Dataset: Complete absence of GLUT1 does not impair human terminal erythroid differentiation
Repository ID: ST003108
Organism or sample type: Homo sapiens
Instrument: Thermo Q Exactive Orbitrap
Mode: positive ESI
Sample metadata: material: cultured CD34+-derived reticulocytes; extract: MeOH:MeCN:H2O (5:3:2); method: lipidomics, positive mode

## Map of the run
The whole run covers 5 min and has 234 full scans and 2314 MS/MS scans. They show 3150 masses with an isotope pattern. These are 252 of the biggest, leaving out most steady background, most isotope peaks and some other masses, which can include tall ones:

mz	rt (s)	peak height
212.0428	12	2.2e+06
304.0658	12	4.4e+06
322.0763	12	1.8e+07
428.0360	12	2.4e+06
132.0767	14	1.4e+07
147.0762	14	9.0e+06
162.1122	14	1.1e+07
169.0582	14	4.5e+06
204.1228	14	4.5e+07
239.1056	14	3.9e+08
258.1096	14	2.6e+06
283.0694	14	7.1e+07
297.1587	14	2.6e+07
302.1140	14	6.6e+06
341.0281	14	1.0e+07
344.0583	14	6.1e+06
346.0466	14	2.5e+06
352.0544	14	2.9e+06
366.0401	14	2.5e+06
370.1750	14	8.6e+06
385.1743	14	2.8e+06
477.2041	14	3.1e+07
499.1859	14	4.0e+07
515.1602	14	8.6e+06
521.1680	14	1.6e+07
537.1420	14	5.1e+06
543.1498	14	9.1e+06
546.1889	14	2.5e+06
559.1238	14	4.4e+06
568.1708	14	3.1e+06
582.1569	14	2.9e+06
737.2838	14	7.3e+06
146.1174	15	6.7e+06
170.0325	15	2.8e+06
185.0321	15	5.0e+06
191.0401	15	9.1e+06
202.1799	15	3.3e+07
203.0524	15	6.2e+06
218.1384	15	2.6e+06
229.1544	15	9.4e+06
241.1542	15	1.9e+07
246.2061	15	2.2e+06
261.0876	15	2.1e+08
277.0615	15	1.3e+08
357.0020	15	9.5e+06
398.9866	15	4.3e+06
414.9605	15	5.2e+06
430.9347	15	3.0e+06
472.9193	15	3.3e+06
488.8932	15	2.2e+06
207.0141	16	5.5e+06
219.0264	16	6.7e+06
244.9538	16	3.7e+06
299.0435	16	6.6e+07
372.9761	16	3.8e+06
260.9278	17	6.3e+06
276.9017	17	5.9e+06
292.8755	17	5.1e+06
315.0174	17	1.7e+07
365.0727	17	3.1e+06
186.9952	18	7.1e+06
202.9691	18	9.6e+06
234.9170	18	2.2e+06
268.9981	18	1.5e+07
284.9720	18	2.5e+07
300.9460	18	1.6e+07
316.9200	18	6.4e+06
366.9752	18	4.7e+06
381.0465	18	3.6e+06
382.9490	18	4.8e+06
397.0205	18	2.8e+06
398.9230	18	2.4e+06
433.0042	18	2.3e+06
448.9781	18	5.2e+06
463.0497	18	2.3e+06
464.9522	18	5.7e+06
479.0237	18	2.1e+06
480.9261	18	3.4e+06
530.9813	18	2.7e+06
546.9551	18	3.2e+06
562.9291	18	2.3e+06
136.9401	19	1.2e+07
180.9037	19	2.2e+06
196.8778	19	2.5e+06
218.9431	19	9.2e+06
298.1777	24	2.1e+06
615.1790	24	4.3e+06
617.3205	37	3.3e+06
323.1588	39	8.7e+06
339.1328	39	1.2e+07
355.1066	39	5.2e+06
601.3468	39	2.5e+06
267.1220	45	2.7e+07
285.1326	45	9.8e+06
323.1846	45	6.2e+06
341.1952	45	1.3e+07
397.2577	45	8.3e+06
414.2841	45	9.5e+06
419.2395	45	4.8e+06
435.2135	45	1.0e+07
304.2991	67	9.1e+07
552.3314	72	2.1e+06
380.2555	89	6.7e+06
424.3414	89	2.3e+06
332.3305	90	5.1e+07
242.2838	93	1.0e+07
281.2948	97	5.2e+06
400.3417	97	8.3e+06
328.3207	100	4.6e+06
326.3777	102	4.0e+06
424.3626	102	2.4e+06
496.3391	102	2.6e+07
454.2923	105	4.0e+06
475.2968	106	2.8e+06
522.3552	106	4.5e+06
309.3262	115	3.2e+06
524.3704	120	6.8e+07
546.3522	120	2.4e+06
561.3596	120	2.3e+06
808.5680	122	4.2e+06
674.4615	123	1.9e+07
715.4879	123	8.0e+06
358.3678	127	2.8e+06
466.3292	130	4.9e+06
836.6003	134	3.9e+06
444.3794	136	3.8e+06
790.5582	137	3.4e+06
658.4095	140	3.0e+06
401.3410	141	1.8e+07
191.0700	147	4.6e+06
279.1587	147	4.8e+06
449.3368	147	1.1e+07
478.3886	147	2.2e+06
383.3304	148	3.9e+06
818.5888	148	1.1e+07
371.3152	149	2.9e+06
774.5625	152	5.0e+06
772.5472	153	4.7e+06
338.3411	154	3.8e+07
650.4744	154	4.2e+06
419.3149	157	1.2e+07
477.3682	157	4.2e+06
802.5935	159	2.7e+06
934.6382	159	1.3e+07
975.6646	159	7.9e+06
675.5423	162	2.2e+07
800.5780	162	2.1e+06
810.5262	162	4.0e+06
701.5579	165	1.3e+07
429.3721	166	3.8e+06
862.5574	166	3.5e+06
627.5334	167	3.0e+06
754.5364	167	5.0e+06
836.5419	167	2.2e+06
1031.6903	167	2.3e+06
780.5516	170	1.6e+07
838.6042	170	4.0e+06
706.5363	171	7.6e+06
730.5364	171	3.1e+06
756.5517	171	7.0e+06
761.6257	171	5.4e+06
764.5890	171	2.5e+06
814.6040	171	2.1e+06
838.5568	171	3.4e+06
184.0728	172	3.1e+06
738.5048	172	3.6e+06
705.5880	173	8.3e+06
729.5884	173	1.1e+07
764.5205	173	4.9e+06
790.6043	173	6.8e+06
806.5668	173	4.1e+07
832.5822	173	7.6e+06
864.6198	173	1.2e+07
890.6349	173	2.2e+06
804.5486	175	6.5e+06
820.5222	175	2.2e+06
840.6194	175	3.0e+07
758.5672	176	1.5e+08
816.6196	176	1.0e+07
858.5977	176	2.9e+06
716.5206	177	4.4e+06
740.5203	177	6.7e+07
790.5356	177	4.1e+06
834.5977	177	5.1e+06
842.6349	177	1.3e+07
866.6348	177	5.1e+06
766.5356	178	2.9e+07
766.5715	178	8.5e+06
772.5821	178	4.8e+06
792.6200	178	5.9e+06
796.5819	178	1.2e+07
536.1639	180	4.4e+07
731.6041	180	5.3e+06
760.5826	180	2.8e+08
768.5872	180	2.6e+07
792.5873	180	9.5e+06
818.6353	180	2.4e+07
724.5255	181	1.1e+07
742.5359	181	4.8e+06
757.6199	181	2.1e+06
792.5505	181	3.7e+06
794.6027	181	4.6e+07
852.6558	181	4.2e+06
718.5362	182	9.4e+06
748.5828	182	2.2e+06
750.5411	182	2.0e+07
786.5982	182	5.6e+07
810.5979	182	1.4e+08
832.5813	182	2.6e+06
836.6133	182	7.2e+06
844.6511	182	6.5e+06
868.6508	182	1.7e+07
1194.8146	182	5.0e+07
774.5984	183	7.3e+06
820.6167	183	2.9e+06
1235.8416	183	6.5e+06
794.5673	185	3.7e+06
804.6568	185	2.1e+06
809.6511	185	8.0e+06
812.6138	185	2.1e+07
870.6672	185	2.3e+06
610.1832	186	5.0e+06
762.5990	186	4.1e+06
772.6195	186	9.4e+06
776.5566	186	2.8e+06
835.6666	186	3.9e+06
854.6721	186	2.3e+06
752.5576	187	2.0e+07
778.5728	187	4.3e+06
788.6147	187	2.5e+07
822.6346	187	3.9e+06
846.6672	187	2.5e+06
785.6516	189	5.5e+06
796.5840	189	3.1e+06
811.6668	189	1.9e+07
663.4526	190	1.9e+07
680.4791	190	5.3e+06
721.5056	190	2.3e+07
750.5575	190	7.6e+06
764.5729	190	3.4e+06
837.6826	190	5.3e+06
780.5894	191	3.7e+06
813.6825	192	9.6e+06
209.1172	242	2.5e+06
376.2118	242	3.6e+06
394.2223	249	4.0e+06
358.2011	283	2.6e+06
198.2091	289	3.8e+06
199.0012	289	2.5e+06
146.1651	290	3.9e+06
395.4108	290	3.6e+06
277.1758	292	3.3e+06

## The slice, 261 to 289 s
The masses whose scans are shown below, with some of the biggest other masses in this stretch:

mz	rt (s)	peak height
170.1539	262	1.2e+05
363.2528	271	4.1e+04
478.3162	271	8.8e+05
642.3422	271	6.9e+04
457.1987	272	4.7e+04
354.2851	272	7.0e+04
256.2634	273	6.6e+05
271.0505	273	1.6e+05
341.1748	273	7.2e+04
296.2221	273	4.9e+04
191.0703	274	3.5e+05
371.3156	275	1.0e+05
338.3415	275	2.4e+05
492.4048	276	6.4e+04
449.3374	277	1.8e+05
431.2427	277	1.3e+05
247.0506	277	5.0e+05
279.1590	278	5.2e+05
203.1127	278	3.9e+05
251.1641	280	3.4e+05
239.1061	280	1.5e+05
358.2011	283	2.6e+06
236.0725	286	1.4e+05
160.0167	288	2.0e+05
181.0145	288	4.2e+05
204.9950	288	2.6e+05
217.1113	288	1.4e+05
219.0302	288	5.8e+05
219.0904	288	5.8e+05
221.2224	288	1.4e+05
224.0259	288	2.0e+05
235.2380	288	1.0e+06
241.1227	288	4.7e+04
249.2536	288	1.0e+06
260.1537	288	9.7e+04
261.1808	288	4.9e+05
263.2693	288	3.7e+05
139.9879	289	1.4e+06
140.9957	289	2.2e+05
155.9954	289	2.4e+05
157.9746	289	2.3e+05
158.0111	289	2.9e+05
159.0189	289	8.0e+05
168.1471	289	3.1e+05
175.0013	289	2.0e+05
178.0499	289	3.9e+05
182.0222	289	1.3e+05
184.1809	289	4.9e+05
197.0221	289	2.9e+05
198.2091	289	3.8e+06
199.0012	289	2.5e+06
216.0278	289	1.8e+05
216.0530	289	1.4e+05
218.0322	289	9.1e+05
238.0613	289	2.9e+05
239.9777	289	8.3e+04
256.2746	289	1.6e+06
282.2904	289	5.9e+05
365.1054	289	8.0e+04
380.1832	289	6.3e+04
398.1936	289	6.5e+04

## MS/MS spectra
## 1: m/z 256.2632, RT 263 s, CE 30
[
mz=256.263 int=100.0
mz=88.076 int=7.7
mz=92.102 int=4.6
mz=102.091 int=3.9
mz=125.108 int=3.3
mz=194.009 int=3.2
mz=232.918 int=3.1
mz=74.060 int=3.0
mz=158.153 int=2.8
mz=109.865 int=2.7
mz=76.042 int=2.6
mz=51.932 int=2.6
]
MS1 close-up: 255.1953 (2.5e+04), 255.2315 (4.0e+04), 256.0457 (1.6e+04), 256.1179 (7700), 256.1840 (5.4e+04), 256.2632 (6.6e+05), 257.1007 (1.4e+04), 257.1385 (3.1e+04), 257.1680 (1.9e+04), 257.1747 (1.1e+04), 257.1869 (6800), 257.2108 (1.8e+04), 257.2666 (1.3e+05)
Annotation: Best ion formula, uncertain: C16H34NO+. Possibly formed in the source.

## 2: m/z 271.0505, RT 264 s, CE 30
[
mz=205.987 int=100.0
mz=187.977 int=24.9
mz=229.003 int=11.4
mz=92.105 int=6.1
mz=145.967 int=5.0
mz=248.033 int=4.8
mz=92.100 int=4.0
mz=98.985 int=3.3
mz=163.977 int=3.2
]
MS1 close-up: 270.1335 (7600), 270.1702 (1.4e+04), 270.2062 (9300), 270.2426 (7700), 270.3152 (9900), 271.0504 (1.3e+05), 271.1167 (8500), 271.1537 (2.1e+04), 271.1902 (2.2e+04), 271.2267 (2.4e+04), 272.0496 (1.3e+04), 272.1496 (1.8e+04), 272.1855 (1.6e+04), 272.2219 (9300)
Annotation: Likely inorganic or metal-containing ion. Estimated probability 0.80.

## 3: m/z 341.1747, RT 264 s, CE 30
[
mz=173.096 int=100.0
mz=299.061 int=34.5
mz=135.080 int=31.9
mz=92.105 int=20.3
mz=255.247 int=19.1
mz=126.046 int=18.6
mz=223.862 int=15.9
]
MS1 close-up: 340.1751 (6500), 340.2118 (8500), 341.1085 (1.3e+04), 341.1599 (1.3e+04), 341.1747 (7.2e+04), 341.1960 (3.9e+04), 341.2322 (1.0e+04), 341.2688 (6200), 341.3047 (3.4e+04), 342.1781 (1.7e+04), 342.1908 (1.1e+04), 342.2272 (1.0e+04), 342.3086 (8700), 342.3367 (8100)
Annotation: [M+H]+ of C21H24O4, probably Bisphenol A diglycidyl ether, CC(C)(c1ccc(OCC2CO2)cc1)c1ccc(OCC2CO2)cc1. Estimated probability 0.83. The spectrum may be mixed.
Chance of each structure:
Bisphenol A diglycidyl ether, CC(C)(c1ccc(OCC2CO2)cc1)c1ccc(OCC2CO2)cc1 as [M+H]+ 83%
Bisphenol A (2,3-dihydroxypropyl) glycidyl ether, CC(C)(c1ccc(OCC(O)CO)cc1)c1ccc(OCC2CO2)cc1 as [M+H-H2O]+ 3%
other 14%

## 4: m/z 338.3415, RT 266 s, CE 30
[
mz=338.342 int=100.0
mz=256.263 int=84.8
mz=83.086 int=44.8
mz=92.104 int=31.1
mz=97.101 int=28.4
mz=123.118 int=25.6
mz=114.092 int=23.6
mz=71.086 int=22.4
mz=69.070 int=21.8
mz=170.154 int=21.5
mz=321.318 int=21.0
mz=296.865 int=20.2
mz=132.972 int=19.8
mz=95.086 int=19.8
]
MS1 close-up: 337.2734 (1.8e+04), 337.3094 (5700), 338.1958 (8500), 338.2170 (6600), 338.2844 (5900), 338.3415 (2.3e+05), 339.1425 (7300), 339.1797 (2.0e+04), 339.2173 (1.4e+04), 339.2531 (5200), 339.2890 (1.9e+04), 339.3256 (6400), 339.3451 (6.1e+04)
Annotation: Likely amylamine-C17:1, CCCCCCC=CCCCCCCCCC(=O)NCCCCC or a close isomer (C22H43NO, [M+H]+). Estimated probability 0.77. Class: Fatty Acyls.

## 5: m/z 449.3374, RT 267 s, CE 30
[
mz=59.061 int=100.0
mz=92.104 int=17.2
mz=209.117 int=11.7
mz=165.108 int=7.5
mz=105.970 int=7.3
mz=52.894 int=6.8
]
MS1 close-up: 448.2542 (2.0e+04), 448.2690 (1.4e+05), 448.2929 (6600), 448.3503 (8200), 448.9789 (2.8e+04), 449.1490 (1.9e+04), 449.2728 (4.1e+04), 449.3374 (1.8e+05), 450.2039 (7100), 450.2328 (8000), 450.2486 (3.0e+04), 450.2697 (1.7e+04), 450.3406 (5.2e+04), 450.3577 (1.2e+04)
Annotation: Best ion formula, uncertain: C26H45N2O4+. This scan alone may not settle the call. Estimated probability 0.84.

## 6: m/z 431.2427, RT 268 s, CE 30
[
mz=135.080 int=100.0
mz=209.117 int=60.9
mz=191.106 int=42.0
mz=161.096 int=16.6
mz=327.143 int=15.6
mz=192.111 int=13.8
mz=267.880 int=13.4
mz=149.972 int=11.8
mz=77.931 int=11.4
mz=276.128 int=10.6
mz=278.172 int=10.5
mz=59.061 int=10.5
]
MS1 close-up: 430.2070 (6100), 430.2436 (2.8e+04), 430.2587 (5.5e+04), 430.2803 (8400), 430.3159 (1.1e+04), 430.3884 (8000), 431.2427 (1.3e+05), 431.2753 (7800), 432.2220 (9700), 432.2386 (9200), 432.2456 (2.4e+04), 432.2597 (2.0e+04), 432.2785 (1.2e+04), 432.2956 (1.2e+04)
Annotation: Likely formula C25H34O6 ([M+H]+, ion C25H35O6+). Estimated probability 0.73.

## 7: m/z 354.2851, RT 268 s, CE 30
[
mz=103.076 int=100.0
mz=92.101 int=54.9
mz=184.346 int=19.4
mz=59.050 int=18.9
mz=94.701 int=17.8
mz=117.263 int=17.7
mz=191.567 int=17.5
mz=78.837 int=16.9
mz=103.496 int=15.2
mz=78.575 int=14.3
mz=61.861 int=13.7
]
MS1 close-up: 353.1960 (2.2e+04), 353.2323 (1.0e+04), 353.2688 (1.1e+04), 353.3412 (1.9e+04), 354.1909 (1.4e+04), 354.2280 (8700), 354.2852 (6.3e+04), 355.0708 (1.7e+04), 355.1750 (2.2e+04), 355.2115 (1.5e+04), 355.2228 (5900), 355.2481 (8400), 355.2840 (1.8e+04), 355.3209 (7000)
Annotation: Assigned product ions: 103.076 C5H11O2+, 59.050 C3H7O+. Likely formula C17H36O6 ([M+NH4]+, ion C17H40NO6+). Some main peaks are unassigned, so the spectrum may be mixed.

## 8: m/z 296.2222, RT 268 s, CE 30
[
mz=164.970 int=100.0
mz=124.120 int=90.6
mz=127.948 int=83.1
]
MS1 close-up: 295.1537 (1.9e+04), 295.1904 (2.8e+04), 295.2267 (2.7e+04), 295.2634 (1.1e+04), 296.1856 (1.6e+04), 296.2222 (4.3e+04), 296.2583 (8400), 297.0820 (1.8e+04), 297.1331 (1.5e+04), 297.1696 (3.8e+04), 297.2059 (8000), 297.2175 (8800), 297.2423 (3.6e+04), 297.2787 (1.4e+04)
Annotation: Best ion formula, uncertain: C17H30NO3+. Some main peaks are unassigned, so the spectrum may be mixed. The spectrum may be mixed.

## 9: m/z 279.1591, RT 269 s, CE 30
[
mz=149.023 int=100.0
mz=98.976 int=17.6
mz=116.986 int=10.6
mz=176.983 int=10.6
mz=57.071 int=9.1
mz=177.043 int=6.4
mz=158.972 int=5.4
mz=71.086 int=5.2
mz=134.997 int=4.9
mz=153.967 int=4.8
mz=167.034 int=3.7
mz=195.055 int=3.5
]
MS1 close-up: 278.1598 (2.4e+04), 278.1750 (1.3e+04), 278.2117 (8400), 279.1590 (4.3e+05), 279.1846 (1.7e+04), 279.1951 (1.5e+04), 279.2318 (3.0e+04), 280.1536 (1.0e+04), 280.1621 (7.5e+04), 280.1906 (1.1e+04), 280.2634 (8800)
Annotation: Assigned ions: 149.023 C8H5O3+, 71.086 C5H11+, 57.071 C4H9+. [M+H]+ of C16H22O4; best candidate, uncertain: MEHP, CCCCC(CC)COC(=O)c1ccccc1C(=O)O. Estimated probability 0.55. Class: Benzene and substituted derivatives.
Chance of each structure for C16H22O4 [M+H]+:
MEHP, CCCCC(CC)COC(=O)c1ccccc1C(=O)O 55%
Dibutyl phthalate, CCCCOC(=O)c1ccccc1C(=O)OCCCC 8%
Octyl hydrogen phthalate, CCCCCCCCOC(=O)c1ccccc1C(=O)O 6%
Diisobutyl phthalate, CC(C)COC(=O)c1ccccc1C(=O)OCC(C)C 4%
other 27%

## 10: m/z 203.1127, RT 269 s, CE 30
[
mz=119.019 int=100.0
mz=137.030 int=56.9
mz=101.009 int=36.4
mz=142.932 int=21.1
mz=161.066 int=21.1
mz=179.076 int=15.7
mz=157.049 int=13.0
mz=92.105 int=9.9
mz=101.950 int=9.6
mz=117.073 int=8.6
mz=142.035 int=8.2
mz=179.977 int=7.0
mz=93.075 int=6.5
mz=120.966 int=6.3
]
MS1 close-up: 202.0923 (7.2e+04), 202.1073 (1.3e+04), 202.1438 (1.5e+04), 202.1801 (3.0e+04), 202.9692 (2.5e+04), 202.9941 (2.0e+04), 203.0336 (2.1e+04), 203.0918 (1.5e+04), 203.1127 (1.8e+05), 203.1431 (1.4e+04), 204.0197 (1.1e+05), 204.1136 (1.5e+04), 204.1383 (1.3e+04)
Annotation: Likely magnesium adduct ion: MgC8H19O4+. Estimated probability 0.80.

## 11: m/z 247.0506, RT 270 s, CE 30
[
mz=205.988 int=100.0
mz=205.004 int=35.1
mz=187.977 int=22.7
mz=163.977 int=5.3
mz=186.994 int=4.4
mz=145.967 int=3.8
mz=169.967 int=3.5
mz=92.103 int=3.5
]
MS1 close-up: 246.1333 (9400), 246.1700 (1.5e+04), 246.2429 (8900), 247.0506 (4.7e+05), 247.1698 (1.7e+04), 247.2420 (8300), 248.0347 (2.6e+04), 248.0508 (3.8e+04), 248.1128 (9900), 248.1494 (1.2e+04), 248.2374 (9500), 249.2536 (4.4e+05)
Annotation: Likely inorganic or metal-containing ion. Estimated probability 0.80.

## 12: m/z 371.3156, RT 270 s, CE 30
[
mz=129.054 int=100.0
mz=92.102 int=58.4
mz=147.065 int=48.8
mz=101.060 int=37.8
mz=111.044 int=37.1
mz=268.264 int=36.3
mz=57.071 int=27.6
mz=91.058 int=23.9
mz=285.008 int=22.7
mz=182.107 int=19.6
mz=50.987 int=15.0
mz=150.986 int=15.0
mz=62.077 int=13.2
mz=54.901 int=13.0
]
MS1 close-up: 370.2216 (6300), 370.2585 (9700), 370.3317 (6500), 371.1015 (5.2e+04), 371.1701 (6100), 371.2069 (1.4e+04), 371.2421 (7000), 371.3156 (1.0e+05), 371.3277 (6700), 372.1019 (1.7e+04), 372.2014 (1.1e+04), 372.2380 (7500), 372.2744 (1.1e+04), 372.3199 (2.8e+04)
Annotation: The ion is C22H43O4+. Estimated probability 0.97.

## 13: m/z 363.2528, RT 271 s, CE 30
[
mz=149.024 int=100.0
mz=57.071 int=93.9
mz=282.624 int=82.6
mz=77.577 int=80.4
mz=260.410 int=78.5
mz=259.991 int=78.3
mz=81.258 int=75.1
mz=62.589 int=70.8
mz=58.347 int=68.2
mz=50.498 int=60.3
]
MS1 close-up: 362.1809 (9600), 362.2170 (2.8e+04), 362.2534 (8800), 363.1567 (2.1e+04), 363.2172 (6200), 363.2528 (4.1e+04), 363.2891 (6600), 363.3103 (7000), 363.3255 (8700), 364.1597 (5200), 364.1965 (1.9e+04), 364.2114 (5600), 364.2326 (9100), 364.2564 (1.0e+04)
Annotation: Likely Diheptyl phthalate, CCCCCCCOC(=O)c1ccccc1C(=O)OCCCCCCC or a close isomer (C22H34O4, [M+H]+). Some main peaks are unassigned, so the spectrum may be mixed. The spectrum may be mixed.

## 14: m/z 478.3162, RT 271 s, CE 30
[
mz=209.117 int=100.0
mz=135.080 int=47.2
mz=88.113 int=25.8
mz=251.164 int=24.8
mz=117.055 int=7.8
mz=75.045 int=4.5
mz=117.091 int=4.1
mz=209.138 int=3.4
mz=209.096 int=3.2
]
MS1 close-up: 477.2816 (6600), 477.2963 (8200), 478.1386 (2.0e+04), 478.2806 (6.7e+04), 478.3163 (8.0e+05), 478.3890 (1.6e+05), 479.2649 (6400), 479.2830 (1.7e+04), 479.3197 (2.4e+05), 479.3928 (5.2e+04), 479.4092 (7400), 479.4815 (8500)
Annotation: Best ion formula, uncertain: C27H44NO6+. Estimated probability 0.81. Class: Benzene and substituted derivatives.

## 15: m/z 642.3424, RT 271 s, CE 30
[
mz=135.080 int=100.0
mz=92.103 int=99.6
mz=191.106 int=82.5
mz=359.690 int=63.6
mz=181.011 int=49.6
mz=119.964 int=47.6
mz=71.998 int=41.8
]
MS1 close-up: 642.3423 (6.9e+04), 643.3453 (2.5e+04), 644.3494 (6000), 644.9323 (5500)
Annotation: Best ion formula, uncertain: C39H48NO7+. This scan alone may not settle the call. Some main peaks are unassigned, so the spectrum may be mixed.

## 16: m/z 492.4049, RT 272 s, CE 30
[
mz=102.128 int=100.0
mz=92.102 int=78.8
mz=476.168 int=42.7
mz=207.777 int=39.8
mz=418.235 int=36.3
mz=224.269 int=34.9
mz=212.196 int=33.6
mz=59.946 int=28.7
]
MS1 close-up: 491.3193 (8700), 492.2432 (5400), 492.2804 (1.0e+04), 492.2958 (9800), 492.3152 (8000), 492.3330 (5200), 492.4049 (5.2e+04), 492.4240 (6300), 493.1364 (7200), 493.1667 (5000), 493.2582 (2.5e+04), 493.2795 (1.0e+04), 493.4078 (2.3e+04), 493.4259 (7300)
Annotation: Best ion formula, uncertain: C30H54NO4+. This scan alone may not settle the call. Some main peaks are unassigned, so the spectrum may be mixed.

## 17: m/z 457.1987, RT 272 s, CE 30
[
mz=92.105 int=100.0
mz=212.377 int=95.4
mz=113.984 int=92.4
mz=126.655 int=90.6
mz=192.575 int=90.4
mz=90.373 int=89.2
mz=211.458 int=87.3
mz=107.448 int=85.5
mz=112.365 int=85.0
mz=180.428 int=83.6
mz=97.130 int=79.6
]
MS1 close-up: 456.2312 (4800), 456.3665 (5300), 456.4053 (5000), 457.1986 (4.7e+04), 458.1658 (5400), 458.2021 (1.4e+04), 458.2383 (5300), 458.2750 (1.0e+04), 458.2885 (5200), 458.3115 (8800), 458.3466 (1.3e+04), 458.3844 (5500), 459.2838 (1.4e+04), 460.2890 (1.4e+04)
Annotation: The ion is C24H34KO6+. This ion alone may not settle the call. Some main peaks are unassigned, so the spectrum may be mixed.

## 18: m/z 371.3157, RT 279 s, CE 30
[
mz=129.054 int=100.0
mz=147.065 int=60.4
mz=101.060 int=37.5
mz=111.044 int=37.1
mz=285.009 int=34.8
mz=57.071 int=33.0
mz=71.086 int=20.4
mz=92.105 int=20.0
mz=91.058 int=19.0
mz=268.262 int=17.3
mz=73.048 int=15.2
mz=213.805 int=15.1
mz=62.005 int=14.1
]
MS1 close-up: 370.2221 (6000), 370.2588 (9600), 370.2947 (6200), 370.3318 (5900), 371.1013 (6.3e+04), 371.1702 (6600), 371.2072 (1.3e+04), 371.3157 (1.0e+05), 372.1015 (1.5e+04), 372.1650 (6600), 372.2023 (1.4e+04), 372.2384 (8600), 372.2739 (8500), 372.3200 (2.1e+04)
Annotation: Tentative: Di(2-ethylhexyl) adipate (C22H42O4, [M+H]+), CCCCC(CC)COC(=O)CCCCC(=O)OCC(CC)CCCC, or a close isomer.

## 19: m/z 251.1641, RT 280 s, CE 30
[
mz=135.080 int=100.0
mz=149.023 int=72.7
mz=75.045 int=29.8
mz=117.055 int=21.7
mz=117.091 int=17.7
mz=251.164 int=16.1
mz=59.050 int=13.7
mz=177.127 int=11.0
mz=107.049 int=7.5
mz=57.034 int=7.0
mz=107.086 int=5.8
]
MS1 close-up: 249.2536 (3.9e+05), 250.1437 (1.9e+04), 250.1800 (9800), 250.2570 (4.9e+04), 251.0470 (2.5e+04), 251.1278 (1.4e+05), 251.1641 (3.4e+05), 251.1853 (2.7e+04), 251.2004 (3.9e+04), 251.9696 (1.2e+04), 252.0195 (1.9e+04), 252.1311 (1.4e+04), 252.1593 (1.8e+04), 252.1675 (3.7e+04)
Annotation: Assigned product ions: 135.080 C9H11O+, 75.045 C3H7O2+. The ion is C15H23O3+. Possibly formed in the source. Estimated probability 0.99.

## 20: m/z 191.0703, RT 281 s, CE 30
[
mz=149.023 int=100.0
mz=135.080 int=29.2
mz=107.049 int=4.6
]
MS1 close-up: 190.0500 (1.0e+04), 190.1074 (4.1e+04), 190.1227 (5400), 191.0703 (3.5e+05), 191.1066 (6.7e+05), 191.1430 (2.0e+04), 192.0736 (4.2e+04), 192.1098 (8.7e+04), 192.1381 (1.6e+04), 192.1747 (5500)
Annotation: Peaks explained: 149.023 C8H5O3+, 135.080 C9H11O+, 107.049 C7H7O+. The ion is C11H11O3+. Estimated probability 0.99.
Chance of each structure for C11H12O4 [M+H-H2O]+:
2-propoxycarbonylbenzoic acid, CCCOC(=O)c1ccccc1C(=O)O 22%
other 78%

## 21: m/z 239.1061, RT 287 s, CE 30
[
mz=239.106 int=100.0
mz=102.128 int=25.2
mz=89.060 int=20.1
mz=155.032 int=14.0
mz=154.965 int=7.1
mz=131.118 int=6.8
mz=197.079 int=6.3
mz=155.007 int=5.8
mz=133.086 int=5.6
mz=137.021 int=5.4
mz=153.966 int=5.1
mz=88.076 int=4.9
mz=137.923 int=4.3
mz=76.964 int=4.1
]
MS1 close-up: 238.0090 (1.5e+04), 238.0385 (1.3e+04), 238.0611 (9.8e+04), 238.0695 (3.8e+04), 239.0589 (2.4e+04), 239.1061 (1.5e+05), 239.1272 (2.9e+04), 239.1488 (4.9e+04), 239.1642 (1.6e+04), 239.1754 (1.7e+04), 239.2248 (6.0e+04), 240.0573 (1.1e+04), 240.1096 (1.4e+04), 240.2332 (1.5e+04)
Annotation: Best ion formula, uncertain: C8H19N2O4S+. The call may need more than this one scan. Estimated probability 0.74. The spectrum may be mixed.
Chance of each structure for C8H18N2O4S [M+H]+:
4-(2-Hydroxyethyl)-1-piperazineethanesulfonic acid, O=S(=O)(O)CCN1CCN(CCO)CC1 35%
other 65%

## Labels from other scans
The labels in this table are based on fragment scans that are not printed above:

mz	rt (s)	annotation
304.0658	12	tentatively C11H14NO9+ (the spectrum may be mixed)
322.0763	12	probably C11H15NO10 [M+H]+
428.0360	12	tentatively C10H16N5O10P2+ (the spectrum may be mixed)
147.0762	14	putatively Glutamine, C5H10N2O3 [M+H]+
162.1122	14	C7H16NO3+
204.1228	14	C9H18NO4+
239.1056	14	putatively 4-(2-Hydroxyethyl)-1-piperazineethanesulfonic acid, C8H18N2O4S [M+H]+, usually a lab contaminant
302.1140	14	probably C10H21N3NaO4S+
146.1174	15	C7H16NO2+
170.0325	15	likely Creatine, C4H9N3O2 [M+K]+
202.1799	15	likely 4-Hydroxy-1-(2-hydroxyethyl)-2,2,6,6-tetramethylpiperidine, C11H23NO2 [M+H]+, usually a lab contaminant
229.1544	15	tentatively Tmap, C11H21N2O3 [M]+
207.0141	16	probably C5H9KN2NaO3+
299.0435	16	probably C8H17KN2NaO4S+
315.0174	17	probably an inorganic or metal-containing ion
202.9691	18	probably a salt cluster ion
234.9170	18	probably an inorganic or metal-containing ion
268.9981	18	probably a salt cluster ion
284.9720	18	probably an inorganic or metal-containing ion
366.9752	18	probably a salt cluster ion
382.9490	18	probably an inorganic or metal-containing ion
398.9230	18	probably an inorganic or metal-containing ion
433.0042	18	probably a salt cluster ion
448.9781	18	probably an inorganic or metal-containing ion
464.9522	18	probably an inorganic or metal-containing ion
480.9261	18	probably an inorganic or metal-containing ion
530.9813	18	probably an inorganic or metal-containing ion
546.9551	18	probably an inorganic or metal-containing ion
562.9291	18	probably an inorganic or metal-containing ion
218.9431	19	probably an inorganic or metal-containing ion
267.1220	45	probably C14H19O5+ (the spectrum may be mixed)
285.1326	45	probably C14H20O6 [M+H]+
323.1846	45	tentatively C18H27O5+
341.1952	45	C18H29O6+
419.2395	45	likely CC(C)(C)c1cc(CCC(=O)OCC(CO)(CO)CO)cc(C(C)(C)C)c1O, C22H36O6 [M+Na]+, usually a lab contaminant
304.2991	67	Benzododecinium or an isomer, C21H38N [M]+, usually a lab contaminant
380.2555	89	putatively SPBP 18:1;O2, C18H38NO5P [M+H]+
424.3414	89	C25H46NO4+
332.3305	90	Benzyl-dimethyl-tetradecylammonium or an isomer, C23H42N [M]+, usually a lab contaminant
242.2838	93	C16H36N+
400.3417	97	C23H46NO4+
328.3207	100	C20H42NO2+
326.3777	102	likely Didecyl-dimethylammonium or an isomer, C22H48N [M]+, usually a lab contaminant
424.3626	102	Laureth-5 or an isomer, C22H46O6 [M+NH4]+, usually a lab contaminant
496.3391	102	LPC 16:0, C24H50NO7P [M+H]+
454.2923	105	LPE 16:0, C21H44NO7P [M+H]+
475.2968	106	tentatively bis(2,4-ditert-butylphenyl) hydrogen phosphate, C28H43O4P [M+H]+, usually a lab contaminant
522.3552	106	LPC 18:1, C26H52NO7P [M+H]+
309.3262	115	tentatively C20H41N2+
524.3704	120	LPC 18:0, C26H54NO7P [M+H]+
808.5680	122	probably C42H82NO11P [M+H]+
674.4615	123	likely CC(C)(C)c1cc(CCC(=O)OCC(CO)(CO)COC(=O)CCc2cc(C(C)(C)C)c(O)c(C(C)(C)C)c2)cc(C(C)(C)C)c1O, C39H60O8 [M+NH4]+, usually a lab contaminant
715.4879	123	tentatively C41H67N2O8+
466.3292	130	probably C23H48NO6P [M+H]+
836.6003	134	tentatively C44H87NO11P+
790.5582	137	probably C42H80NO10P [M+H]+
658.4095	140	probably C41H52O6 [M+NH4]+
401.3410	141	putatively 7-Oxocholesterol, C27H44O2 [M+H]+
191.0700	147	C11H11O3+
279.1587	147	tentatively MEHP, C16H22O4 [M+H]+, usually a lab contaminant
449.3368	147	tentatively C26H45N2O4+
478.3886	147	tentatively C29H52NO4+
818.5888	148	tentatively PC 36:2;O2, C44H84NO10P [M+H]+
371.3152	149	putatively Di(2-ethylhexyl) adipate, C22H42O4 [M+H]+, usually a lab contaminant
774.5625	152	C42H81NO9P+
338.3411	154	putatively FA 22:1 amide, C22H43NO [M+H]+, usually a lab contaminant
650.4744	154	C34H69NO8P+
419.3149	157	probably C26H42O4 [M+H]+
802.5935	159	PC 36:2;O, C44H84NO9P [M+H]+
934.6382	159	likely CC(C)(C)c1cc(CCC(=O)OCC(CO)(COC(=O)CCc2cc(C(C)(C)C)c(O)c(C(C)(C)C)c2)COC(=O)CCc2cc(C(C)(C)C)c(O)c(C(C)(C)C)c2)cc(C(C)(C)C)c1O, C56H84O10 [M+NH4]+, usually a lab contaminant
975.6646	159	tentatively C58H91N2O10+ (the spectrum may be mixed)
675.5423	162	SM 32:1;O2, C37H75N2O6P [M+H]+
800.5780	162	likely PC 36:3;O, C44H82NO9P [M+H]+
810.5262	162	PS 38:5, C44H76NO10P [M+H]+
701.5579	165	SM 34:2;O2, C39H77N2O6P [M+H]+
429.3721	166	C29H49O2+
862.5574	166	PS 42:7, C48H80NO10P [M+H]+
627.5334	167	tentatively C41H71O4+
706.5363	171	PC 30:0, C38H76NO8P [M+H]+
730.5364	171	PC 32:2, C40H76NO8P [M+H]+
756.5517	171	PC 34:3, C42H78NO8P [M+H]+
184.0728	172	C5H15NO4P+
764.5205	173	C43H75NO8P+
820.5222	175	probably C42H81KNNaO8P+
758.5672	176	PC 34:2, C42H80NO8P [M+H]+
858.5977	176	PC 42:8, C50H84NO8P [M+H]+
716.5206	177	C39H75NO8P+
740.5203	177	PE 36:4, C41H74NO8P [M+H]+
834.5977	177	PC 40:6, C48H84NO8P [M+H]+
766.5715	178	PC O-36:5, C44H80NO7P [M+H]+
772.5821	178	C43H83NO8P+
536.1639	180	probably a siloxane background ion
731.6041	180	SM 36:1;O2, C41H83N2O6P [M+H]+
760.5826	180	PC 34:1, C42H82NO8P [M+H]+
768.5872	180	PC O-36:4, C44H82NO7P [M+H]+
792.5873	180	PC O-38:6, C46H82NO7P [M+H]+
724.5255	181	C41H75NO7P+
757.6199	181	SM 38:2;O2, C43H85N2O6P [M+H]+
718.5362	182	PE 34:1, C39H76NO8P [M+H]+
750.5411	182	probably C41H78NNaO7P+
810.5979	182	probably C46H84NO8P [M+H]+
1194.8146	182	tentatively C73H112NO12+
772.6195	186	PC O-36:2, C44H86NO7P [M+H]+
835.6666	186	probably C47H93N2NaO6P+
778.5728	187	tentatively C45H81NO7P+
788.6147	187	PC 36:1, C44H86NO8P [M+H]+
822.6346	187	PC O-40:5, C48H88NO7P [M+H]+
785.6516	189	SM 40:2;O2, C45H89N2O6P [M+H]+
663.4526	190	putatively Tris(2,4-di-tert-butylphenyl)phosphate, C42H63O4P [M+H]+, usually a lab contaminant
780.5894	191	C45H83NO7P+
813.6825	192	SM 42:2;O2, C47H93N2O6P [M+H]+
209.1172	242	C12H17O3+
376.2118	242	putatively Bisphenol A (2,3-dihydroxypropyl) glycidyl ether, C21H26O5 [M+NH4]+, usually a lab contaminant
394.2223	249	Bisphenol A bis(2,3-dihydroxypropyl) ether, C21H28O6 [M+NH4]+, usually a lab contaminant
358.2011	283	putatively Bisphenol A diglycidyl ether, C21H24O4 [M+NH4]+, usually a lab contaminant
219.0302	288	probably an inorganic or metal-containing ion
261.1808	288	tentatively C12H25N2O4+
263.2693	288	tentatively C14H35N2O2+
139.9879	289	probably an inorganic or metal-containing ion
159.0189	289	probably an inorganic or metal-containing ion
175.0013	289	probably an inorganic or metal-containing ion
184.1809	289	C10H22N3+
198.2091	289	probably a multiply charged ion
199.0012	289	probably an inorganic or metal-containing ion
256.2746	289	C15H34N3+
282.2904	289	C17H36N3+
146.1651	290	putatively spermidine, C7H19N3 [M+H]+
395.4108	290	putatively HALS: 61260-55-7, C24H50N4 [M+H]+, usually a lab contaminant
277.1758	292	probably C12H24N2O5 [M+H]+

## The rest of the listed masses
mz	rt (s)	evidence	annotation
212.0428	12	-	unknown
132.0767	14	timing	probably [M+H]+ of the molecule that gives 170.0325 (likely Creatine)
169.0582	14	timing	probably [M+Na]+ of the molecule that gives 147.0762 (putatively Glutamine)
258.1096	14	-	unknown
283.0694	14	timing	probably [M+2Na-H]+ of the molecule that gives 239.1056 (C8H18N2O4S), usually a lab contaminant
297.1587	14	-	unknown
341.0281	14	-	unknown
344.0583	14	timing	probably [M+Na]+ of the molecule that gives 322.0763 (C11H15NO10)
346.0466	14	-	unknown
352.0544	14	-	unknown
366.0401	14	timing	probably [M+2Na-H]+ of the molecule that gives 322.0763 (C11H15NO10)
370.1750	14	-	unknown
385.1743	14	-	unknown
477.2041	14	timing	probably [2M+H]+ of the molecule that gives 239.1056 (C8H18N2O4S), usually a lab contaminant
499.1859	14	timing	probably [2M+Na]+ of the molecule that gives 239.1056 (C8H18N2O4S), usually a lab contaminant
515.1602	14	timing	probably [2M+K]+ of the molecule that gives 239.1056 (C8H18N2O4S), usually a lab contaminant
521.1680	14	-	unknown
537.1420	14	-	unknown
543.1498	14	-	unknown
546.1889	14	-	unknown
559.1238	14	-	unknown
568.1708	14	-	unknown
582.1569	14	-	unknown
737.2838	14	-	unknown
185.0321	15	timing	probably [M+K]+ of the molecule that gives 147.0762 (putatively Glutamine)
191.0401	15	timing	probably [M+2Na-H]+ of the molecule that gives 147.0762 (putatively Glutamine)
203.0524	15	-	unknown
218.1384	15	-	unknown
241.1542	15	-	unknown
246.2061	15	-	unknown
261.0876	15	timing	probably [M+Na]+ of the molecule that gives 239.1056 (C8H18N2O4S), usually a lab contaminant
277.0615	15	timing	probably [M+K]+ of the molecule that gives 239.1056 (C8H18N2O4S), usually a lab contaminant
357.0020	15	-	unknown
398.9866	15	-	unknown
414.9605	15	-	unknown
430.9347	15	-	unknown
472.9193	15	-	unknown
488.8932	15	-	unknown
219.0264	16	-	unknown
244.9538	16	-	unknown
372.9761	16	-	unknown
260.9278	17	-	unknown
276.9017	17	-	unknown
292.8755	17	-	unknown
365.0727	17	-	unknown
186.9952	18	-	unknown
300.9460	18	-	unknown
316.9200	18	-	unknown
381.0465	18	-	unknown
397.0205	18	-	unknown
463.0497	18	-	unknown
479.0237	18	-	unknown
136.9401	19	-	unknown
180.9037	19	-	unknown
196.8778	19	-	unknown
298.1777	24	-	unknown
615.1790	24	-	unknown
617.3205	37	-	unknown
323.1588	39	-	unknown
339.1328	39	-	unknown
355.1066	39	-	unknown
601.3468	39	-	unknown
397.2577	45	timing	probably [M+H]+ of the molecule that gives 419.2395 (C22H36O6), usually a lab contaminant
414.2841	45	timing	probably [M+NH4]+ of the molecule that gives 419.2395 (C22H36O6), usually a lab contaminant
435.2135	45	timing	probably [M+K]+ of the molecule that gives 419.2395 (C22H36O6), usually a lab contaminant
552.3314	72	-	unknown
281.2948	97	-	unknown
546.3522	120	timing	probably [M+Na]+ of the molecule that gives 524.3704 (LPC 18:0)
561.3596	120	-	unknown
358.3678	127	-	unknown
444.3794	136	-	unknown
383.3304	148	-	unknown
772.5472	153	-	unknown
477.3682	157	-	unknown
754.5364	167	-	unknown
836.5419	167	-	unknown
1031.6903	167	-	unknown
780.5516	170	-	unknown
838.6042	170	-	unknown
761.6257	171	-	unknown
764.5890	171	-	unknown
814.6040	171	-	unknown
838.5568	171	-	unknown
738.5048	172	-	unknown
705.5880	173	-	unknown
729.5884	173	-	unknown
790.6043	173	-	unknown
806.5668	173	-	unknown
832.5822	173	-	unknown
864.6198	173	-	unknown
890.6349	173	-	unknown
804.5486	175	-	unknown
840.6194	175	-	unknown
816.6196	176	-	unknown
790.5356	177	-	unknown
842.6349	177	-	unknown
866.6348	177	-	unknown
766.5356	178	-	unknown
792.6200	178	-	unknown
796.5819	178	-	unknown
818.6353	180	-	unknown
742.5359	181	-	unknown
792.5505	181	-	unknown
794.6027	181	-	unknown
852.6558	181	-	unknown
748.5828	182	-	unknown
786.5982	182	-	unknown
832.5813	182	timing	probably [M+Na]+ of the molecule that gives 810.5979 (C46H84NO8P)
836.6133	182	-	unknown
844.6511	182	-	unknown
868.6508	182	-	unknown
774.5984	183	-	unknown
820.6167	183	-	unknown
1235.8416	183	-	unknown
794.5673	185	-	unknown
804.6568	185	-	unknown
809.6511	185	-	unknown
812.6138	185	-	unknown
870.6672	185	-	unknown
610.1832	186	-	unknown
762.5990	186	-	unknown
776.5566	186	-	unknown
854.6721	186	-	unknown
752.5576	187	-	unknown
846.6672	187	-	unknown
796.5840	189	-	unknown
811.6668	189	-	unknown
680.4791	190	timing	probably [M+NH4]+ of the molecule that gives 663.4526 (putatively Tris(2,4-di-tert-butylphenyl)phosphate), usually a lab contaminant
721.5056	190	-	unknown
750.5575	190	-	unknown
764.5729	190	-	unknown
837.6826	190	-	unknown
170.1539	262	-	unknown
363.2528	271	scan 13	likely Diheptyl phthalate or an isomer, C22H34O4 [M+H]+ (the spectrum may be mixed), usually a lab contaminant
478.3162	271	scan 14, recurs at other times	tentatively C27H44NO6+ (perhaps background, or a peak's tail)
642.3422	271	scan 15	tentatively C39H48NO7+ (the spectrum may be mixed)
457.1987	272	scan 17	probably C24H34KO6+ (the spectrum may be mixed)
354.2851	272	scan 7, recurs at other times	probably C17H36O6 [M+NH4]+ (the spectrum may be mixed) (perhaps background, or a peak's tail)
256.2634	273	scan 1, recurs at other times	tentatively C16H34NO+ (perhaps background, or a peak's tail)
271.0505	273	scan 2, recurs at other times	probably an inorganic or metal-containing ion (perhaps background, or a peak's tail)
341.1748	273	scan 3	likely Bisphenol A diglycidyl ether, C21H24O4 [M+H]+ (the spectrum may be mixed), usually a lab contaminant
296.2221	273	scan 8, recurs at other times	tentatively C17H30NO3+ (the spectrum may be mixed) (perhaps background, or a peak's tail)
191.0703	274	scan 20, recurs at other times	C11H11O3+ (perhaps background, or a peak's tail)
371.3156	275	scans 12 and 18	tentatively Di(2-ethylhexyl) adipate or an isomer, C22H42O4 [M+H]+, usually a lab contaminant
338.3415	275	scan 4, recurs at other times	likely amylamine-C17:1 or an isomer, C22H43NO [M+H]+, usually a lab contaminant (perhaps background, or a peak's tail)
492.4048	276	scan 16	tentatively C30H54NO4+ (the spectrum may be mixed)
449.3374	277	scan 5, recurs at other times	tentatively C26H45N2O4+ (perhaps background, or a peak's tail)
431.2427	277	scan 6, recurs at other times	probably C25H34O6 [M+H]+ (perhaps background, or a peak's tail)
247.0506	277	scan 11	probably an inorganic or metal-containing ion
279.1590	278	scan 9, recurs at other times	tentatively MEHP, C16H22O4 [M+H]+, usually a lab contaminant (perhaps background, or a peak's tail)
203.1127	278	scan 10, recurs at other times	probably a magnesium adduct ion (perhaps background, or a peak's tail)
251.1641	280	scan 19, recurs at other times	C15H23O3+ (perhaps background, or a peak's tail)
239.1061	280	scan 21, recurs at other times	tentatively C8H19N2O4S+ (the spectrum may be mixed) (perhaps background, or a peak's tail)
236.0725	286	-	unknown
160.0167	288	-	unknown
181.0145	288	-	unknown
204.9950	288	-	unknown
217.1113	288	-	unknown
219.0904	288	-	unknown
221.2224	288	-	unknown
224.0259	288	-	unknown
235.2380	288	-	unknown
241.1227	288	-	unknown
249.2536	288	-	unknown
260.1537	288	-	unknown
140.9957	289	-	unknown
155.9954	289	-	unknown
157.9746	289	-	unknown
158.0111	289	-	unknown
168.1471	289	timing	probably [M+Na]+ of the molecule that gives 146.1651 (putatively spermidine)
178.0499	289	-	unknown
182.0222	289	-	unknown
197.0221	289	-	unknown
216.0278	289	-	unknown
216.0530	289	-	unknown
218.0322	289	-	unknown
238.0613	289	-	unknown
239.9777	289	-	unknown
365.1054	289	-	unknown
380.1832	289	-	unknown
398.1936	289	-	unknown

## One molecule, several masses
- At 12 s, 3 masses probably come from one molecule, C11H15NO10: 322.0763 [M+H]+, 344.0583 [M+Na]+ and 366.0401 [M+2Na-H]+.
- At 14 s, 7 masses probably come from one molecule, putatively 4-(2-Hydroxyethyl)-1-piperazineethanesulfonic acid (C8H18N2O4S), usually a lab contaminant: 239.1056 [M+H]+, 261.0876 [M+Na]+, 277.0615 [M+K]+, 283.0694 [M+2Na-H]+, 477.2041 [2M+H]+, 499.1859 [2M+Na]+ and 515.1602 [2M+K]+.
- At 14 s, 4 masses probably come from one molecule, putatively Glutamine (C5H10N2O3): 147.0762 [M+H]+, 169.0582 [M+Na]+, 185.0321 [M+K]+ and 191.0401 [M+2Na-H]+.
- At 15 s, 2 masses probably come from one molecule, likely Creatine (C4H9N3O2): 170.0325 [M+K]+ and 132.0767 [M+H]+.
- At 45 s, 4 masses probably come from one molecule, likely CC(C)(C)c1cc(CCC(=O)OCC(CO)(CO)CO)cc(C(C)(C)C)c1O (C22H36O6), usually a lab contaminant: 419.2395 [M+Na]+, 397.2577 [M+H]+, 414.2841 [M+NH4]+ and 435.2135 [M+K]+.
- At 120 s, 2 masses probably come from one molecule, LPC 18:0 (C26H54NO7P): 524.3704 [M+H]+ and 546.3522 [M+Na]+.
- At 182 s, 2 masses probably come from one molecule, C46H84NO8P: 810.5979 [M+H]+ and 832.5813 [M+Na]+.
- At 190 s, 2 masses probably come from one molecule, putatively Tris(2,4-di-tert-butylphenyl)phosphate (C42H63O4P), usually a lab contaminant: 663.4526 [M+H]+ and 680.4791 [M+NH4]+.
- At 290 s, 2 masses probably come from one molecule, putatively spermidine (C7H19N3): 146.1651 [M+H]+ and 168.1471 [M+Na]+.